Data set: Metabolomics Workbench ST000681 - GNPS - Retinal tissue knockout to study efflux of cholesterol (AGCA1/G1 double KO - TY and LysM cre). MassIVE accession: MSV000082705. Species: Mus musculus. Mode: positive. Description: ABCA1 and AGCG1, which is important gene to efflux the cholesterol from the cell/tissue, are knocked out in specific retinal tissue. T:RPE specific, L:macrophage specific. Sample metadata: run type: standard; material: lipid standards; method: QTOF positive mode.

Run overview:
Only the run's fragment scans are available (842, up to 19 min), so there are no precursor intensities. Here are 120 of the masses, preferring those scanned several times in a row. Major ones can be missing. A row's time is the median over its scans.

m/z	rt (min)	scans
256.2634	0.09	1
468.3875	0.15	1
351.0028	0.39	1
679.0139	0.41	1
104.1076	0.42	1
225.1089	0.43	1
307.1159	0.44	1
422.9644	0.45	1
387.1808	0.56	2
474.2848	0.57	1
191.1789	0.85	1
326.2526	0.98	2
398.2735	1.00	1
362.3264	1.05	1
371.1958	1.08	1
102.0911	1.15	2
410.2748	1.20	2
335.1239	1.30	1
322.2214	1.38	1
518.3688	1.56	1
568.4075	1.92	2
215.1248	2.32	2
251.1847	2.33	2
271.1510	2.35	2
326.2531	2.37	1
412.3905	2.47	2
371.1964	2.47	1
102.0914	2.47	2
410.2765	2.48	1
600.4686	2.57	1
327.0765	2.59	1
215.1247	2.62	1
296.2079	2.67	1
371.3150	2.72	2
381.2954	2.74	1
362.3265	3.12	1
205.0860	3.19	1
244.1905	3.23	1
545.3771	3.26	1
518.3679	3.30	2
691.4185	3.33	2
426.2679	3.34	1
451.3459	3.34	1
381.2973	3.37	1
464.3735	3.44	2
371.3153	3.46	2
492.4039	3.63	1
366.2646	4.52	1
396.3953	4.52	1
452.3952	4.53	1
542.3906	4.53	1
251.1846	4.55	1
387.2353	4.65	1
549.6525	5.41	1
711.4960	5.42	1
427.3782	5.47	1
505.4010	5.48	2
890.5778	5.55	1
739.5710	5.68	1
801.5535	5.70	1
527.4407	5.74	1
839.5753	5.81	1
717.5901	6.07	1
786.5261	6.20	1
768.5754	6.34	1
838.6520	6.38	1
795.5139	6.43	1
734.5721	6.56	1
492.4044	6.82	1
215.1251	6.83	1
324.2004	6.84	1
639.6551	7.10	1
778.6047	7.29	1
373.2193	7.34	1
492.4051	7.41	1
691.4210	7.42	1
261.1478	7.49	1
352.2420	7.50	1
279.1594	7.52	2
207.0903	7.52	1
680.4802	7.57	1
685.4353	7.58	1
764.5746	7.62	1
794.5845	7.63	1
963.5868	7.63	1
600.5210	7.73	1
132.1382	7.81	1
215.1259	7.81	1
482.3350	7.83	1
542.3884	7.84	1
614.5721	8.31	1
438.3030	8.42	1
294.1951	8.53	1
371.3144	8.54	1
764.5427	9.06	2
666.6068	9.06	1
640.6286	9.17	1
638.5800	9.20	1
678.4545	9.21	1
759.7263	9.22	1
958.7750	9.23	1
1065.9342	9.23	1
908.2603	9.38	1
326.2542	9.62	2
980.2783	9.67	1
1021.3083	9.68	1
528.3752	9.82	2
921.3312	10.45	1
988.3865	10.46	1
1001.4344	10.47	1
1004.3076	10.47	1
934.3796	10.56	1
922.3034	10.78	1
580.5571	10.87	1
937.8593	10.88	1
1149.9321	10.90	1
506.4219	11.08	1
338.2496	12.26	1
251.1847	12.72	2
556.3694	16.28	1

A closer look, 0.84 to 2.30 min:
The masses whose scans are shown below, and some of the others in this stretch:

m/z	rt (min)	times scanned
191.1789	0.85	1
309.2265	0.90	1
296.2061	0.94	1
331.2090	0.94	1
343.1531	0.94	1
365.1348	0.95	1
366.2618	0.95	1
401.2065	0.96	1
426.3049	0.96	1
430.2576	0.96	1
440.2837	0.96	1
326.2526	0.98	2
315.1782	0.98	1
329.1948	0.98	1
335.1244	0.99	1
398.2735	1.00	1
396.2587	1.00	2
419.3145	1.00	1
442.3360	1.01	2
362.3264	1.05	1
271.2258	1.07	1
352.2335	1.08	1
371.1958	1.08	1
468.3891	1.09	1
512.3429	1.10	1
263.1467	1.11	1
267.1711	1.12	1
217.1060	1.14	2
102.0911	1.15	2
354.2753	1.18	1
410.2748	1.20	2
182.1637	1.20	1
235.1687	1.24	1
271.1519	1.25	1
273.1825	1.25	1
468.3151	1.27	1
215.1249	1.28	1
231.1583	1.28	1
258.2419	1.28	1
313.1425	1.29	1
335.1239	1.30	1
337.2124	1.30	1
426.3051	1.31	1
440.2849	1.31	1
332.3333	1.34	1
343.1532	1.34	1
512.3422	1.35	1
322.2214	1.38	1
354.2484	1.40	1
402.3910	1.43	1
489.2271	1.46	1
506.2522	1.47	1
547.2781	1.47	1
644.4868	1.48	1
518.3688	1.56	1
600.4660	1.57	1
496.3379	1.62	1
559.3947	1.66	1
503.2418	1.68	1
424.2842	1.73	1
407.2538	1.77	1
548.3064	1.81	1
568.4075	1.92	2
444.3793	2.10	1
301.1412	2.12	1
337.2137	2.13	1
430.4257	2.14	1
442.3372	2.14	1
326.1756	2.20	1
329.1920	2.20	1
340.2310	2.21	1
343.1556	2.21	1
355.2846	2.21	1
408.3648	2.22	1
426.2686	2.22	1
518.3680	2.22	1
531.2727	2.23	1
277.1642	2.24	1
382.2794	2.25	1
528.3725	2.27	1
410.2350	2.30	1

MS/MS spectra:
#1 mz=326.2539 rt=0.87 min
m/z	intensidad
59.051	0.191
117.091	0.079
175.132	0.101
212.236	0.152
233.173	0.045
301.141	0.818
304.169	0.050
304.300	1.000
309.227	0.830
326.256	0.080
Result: Composition C15H36NO6+; not identified further. A better scan would help confirm this. Some main peaks are unassigned, so the spectrum may be mixed.

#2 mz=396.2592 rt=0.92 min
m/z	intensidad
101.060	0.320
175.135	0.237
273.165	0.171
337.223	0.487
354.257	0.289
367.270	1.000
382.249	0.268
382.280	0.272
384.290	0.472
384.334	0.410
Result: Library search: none. No formula scored well. Small ions: 101.060 C5H9O2+.

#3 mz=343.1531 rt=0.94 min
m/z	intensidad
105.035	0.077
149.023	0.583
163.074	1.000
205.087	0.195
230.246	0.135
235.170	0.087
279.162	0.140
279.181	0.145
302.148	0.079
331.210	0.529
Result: Likely Di(propylene glycol) dibenzoate, CC(COCC(C)OC(=O)c1ccccc1)OC(=O)c1ccccc1 or a close isomer (C20H22O5, [M+H]+).
Ranked candidates for C20H22O5 [M+H]+:
Di(propylene glycol) dibenzoate, CC(COCC(C)OC(=O)c1ccccc1)OC(=O)c1ccccc1 (43%)
2-(2-benzoyloxypropoxy)propyl benzoate, CC(COC(=O)c1ccccc1)OCC(C)OC(=O)c1ccccc1 (7%)
not listed (50%)
Annotated peaks:
m/z 163.074 C10H11O2+
m/z 149.023 C8H5O3+

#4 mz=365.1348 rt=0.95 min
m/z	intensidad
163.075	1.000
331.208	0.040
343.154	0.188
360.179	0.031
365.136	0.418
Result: Comes out with scan 3, and the two masses fit one molecule, C20H22O5, as [M+H]+ there and [M+Na]+ here. [M+Na]+ of C20H22O5; best candidate, uncertain: Di(propylene glycol) dibenzoate, CC(COCC(C)OC(=O)c1ccccc1)OC(=O)c1ccccc1. This ion alone may not settle the call.
Annotated peaks:
m/z 365.136 C20H22NaO5+ precursor
m/z 163.075 C10H11O2+

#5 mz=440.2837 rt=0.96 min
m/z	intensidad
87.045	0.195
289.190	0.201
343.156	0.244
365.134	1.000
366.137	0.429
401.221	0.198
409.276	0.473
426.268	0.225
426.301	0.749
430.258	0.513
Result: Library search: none. No formula scored well. Small ions: 87.045 C4H7O2+.

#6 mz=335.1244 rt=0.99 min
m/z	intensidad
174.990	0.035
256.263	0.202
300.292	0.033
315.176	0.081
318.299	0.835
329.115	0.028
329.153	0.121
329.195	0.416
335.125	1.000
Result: Best ion formula, uncertain: C19H20NaO4+. This ion alone may not settle the call. Some main peaks are unassigned, so the spectrum may be mixed.

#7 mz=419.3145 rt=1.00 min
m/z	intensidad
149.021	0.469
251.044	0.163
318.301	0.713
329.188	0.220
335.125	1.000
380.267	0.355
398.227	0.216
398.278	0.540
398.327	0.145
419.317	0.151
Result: Best ion formula, uncertain: C26H43O4+. The call may need more than this one scan. Some main peaks are unassigned, so the spectrum may be mixed.

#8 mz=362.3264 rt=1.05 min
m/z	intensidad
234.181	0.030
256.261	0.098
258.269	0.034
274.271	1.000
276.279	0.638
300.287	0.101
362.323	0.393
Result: Best ion formula, uncertain: C20H44NO4+. A better scan would help confirm this.

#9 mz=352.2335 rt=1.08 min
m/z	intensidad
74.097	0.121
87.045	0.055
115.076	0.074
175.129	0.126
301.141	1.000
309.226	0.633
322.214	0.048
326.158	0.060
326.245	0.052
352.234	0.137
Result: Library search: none. No formula scored well. Losses from the precursor: HNCO to 309.226. Small ions: 115.076 C6H11O2+, 87.045 C4H7O2+.

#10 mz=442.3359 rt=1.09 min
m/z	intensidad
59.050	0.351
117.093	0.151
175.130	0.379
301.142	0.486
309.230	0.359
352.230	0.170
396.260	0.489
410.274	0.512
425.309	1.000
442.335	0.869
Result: Composition C21H48NO8+; not identified further. A better scan would help confirm this.

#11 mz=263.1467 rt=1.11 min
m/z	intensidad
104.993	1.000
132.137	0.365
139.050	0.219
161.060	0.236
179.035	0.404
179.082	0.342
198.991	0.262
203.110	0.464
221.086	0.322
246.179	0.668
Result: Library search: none. No formula scored well. Small ions: 132.137 C7H18NO+.

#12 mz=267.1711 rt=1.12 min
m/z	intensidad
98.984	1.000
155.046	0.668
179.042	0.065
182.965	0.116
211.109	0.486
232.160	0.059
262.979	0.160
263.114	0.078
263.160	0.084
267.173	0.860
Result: Ion C12H28O4P+, likely [M+H]+ of C12H27O4P; structure open. A better scan would help confirm this.
Ranked candidates for C12H27O4P [M+H]+:
Tributyl phosphate, CCCCOP(=O)(OCCCC)OCCCC (21%)
Triisobutyl phosphate, CC(C)COP(=O)(OCC(C)C)OCC(C)C (13%)
not listed (66%)
Annotated peaks:
m/z 267.173 C12H28O4P+ precursor
m/z 211.109 C8H20O4P+ (C4H8 lost)
m/z 155.046 C4H12O4P+
m/z 98.984 H4O4P+

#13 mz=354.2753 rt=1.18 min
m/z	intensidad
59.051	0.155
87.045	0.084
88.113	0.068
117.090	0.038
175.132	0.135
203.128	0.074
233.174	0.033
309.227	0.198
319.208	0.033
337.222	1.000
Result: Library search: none. No formula scored well. Small ions: 88.113 C5H14N+, 87.045 C4H7O2+.

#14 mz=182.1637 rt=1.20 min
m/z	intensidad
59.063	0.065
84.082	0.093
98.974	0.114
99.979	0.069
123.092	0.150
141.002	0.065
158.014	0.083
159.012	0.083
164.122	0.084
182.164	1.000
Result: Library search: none. No formula scored well. Small ions: 123.092 C7H11N2+.

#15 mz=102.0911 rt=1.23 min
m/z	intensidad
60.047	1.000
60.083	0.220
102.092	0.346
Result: Best ion formula, uncertain: C5H12NO+. Some main peaks are unassigned, so the spectrum may be mixed.

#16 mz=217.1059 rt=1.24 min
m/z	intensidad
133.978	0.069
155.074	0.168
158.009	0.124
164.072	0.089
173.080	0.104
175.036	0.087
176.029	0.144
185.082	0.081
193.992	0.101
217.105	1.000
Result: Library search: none. No formula scored well.

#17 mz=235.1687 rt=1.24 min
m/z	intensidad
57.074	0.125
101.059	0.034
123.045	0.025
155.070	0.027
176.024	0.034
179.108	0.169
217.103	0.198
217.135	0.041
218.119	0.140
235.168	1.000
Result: Ion C15H23O2+, likely [M+H]+ of C15H22O2; structure open.

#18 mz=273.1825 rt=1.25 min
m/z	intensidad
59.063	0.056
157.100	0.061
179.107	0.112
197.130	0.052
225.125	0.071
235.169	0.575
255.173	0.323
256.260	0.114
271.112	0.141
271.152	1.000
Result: Best ion formula, uncertain: C16H26NaO2+. This ion alone may not settle the call.

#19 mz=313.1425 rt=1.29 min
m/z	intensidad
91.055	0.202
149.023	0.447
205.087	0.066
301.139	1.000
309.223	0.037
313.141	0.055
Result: Composition C19H21O4+; not identified further. A better scan would help confirm this. Some main peaks are unassigned, so the spectrum may be mixed.

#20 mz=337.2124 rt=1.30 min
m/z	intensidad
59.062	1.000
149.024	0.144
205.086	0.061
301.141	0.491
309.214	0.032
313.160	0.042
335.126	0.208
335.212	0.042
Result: Likely metal adduct ion.

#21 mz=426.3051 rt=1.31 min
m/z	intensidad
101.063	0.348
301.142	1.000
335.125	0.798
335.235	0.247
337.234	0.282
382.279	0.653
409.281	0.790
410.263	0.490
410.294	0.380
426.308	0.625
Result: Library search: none. No formula scored well.

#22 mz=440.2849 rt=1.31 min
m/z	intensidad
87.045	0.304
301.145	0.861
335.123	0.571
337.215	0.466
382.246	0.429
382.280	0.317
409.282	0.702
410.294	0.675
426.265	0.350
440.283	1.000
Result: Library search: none. No formula scored well.

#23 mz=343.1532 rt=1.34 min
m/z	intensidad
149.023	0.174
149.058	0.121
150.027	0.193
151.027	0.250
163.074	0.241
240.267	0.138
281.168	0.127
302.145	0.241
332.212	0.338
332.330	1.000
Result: Best ion formula, uncertain: C20H23O5+. A better scan would help confirm this. Some main peaks are unassigned, so the spectrum may be mixed.

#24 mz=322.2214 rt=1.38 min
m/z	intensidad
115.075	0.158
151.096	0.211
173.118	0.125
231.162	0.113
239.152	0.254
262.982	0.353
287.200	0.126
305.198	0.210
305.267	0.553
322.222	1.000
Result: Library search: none. No formula scored well.

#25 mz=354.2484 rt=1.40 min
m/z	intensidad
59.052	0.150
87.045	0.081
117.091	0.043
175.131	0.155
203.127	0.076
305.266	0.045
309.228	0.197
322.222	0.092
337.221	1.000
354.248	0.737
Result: Ion C16H36NO7+, likely [M+NH4]+ of C16H32O7; structure open.
Ranked candidates for C16H32O7 [M+NH4]+:
CC(O)COC(C)COC(C)COC(C)COC(C)COC=O (in silico) (9%)
O=COCCCOCCCOCCCOCCCOCCCO (in silico) (5%)
not listed (86%)
Annotated peaks:
m/z 354.248 C16H36NO7+ precursor
m/z 337.221 C16H33O7+ (NH3 lost)
m/z 322.222 C15H32NO6+ (CH4O lost)
m/z 309.228 C15H33O6+ (CH3NO lost)
m/z 117.091 C6H13O2+
m/z 87.045 C4H7O2+

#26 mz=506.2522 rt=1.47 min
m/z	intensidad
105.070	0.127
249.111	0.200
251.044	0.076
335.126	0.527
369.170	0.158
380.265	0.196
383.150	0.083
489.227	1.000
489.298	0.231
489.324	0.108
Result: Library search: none. Candidate ion formulas, none certain: C22H40N3O8S+, score 0.50. Assuming C22H40N3O8S+: assigned ions: 489.227 C22H37N2O8S+, 380.265 C18H38NO7+, 369.170 C14H29N2O7S+, 335.126 C13H23N2O6S+, 105.070 C8H9+. Losses from the precursor: NH3 to 489.227.

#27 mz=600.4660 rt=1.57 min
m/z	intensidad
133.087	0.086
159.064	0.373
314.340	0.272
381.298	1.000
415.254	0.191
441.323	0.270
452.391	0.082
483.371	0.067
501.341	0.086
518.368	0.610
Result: Composition C30H66NO10+; not identified further. A better scan would help confirm this.

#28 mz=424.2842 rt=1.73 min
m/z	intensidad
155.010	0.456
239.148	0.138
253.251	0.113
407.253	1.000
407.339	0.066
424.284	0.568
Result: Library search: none. Candidate ion formulas, none certain: C20H43NO6P+, score 0.21.

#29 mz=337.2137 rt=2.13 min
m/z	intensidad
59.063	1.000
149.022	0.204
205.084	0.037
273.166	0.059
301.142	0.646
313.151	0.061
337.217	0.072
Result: Likely metal adduct ion.

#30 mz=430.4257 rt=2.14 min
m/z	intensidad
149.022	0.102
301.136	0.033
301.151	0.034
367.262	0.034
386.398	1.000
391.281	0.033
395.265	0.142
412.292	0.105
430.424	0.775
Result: Best ion formula, uncertain: C26H56NO3+. A better scan would help confirm this.
Annotated peaks:
m/z 430.424 C26H56NO3+ precursor
m/z 386.398 C24H52NO2+ (C2H4O lost)

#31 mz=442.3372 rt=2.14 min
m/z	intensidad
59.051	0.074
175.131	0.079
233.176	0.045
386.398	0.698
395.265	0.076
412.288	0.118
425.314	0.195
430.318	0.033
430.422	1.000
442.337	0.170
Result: Composition C21H48NO8+; not identified further. A better scan would help confirm this. Some main peaks are unassigned, so the spectrum may be mixed.

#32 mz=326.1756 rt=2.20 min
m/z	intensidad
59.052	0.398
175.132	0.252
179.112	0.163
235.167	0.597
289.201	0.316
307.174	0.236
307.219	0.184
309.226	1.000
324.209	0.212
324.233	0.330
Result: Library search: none. No formula scored well.

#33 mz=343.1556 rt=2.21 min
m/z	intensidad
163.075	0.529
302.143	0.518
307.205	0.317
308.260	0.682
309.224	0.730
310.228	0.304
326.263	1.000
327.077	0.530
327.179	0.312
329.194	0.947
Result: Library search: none. No formula scored well.

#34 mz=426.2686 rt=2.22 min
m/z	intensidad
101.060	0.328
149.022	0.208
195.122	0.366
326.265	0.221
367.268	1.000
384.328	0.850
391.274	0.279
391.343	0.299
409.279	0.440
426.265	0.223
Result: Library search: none. No formula scored well. Small ions: 101.060 C5H9O2+.

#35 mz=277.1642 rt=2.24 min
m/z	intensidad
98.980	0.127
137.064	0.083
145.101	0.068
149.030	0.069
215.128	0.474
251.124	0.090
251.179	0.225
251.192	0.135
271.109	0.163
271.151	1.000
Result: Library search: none. No formula scored well.

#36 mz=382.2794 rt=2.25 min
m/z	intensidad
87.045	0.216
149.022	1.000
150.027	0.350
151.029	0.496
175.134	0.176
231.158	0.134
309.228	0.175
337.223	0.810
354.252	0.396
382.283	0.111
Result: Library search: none. No formula scored well. Small ions: 87.045 C4H7O2+.

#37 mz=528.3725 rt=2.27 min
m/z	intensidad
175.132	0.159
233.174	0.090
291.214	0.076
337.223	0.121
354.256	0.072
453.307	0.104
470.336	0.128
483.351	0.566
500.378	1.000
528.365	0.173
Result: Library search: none. No formula scored well. Losses from the precursor: CO to 500.378, CH3NO to 483.351.

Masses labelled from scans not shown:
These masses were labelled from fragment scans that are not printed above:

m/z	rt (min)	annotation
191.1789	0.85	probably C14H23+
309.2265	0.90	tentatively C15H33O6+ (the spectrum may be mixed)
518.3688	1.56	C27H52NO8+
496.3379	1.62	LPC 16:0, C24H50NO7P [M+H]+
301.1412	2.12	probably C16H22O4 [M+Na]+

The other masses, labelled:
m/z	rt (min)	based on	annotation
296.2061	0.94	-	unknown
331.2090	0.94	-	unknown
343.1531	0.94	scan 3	likely Di(propylene glycol) dibenzoate or an isomer, C20H22O5 [M+H]+, usually a lab contaminant
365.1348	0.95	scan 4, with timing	probably [M+Na]+ of the molecule that gives 343.1531 (likely Di(propylene glycol) dibenzoate or an isomer), usually a lab contaminant
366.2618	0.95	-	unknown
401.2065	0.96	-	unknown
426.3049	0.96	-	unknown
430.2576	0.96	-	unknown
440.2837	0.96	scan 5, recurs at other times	unknown (perhaps background, or a peak's tail)
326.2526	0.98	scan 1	probably C15H36NO6+ (the spectrum may be mixed)
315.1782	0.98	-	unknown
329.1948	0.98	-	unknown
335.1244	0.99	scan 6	tentatively C19H20NaO4+ (the spectrum may be mixed)
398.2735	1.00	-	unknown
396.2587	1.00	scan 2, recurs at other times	unknown (perhaps background, or a peak's tail)
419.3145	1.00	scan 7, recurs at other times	tentatively C26H43O4+ (the spectrum may be mixed) (perhaps background, or a peak's tail)
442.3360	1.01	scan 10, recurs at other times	probably C21H48NO8+ (perhaps background, or a peak's tail)
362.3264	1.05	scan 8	tentatively C20H44NO4+
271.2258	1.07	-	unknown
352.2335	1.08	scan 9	unknown
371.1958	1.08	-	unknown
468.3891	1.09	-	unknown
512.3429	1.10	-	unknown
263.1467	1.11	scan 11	unknown
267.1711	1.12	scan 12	probably C12H27O4P [M+H]+
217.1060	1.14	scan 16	unknown
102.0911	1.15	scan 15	tentatively C5H12NO+ (the spectrum may be mixed)
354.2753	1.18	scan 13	unknown
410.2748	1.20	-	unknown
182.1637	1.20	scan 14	unknown
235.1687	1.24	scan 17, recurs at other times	probably C15H22O2 [M+H]+ (perhaps background, or a peak's tail)
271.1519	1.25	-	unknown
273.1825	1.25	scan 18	tentatively C16H26NaO2+
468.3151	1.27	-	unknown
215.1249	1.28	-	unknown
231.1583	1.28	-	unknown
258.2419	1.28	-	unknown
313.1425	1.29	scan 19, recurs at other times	probably C19H21O4+ (the spectrum may be mixed) (perhaps background, or a peak's tail)
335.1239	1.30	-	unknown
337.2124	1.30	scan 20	probably a metal adduct ion
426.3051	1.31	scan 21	unknown
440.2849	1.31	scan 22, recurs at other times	unknown (perhaps background, or a peak's tail)
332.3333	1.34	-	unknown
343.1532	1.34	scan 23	tentatively C20H23O5+ (the spectrum may be mixed)
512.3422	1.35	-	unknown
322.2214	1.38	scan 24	unknown
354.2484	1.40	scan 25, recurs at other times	probably C16H32O7 [M+NH4]+ (perhaps background, or a peak's tail)
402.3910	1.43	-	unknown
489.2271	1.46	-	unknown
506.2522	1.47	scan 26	unknown
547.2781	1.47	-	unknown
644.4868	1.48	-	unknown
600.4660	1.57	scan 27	probably C30H66NO10+
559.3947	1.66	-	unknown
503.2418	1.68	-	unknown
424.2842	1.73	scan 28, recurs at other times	unknown (perhaps background, or a peak's tail)
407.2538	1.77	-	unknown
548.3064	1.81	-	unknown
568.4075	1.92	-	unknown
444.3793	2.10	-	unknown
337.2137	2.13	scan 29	probably a metal adduct ion
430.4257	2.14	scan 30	tentatively C26H56NO3+
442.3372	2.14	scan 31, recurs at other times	probably C21H48NO8+ (the spectrum may be mixed) (perhaps background, or a peak's tail)
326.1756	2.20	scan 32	unknown
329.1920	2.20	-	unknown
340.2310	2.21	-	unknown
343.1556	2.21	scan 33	unknown
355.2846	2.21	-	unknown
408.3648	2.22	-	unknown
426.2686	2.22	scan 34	unknown
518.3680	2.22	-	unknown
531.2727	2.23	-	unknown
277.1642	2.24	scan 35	unknown
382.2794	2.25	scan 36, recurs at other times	unknown (perhaps background, or a peak's tail)
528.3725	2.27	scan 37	unknown
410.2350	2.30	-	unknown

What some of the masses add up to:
- At 0.94 min, 2 masses probably come from one molecule, likely Di(propylene glycol) dibenzoate or an isomer (C20H22O5), usually a lab contaminant: 343.1531 [M+H]+ and 365.1348 [M+Na]+.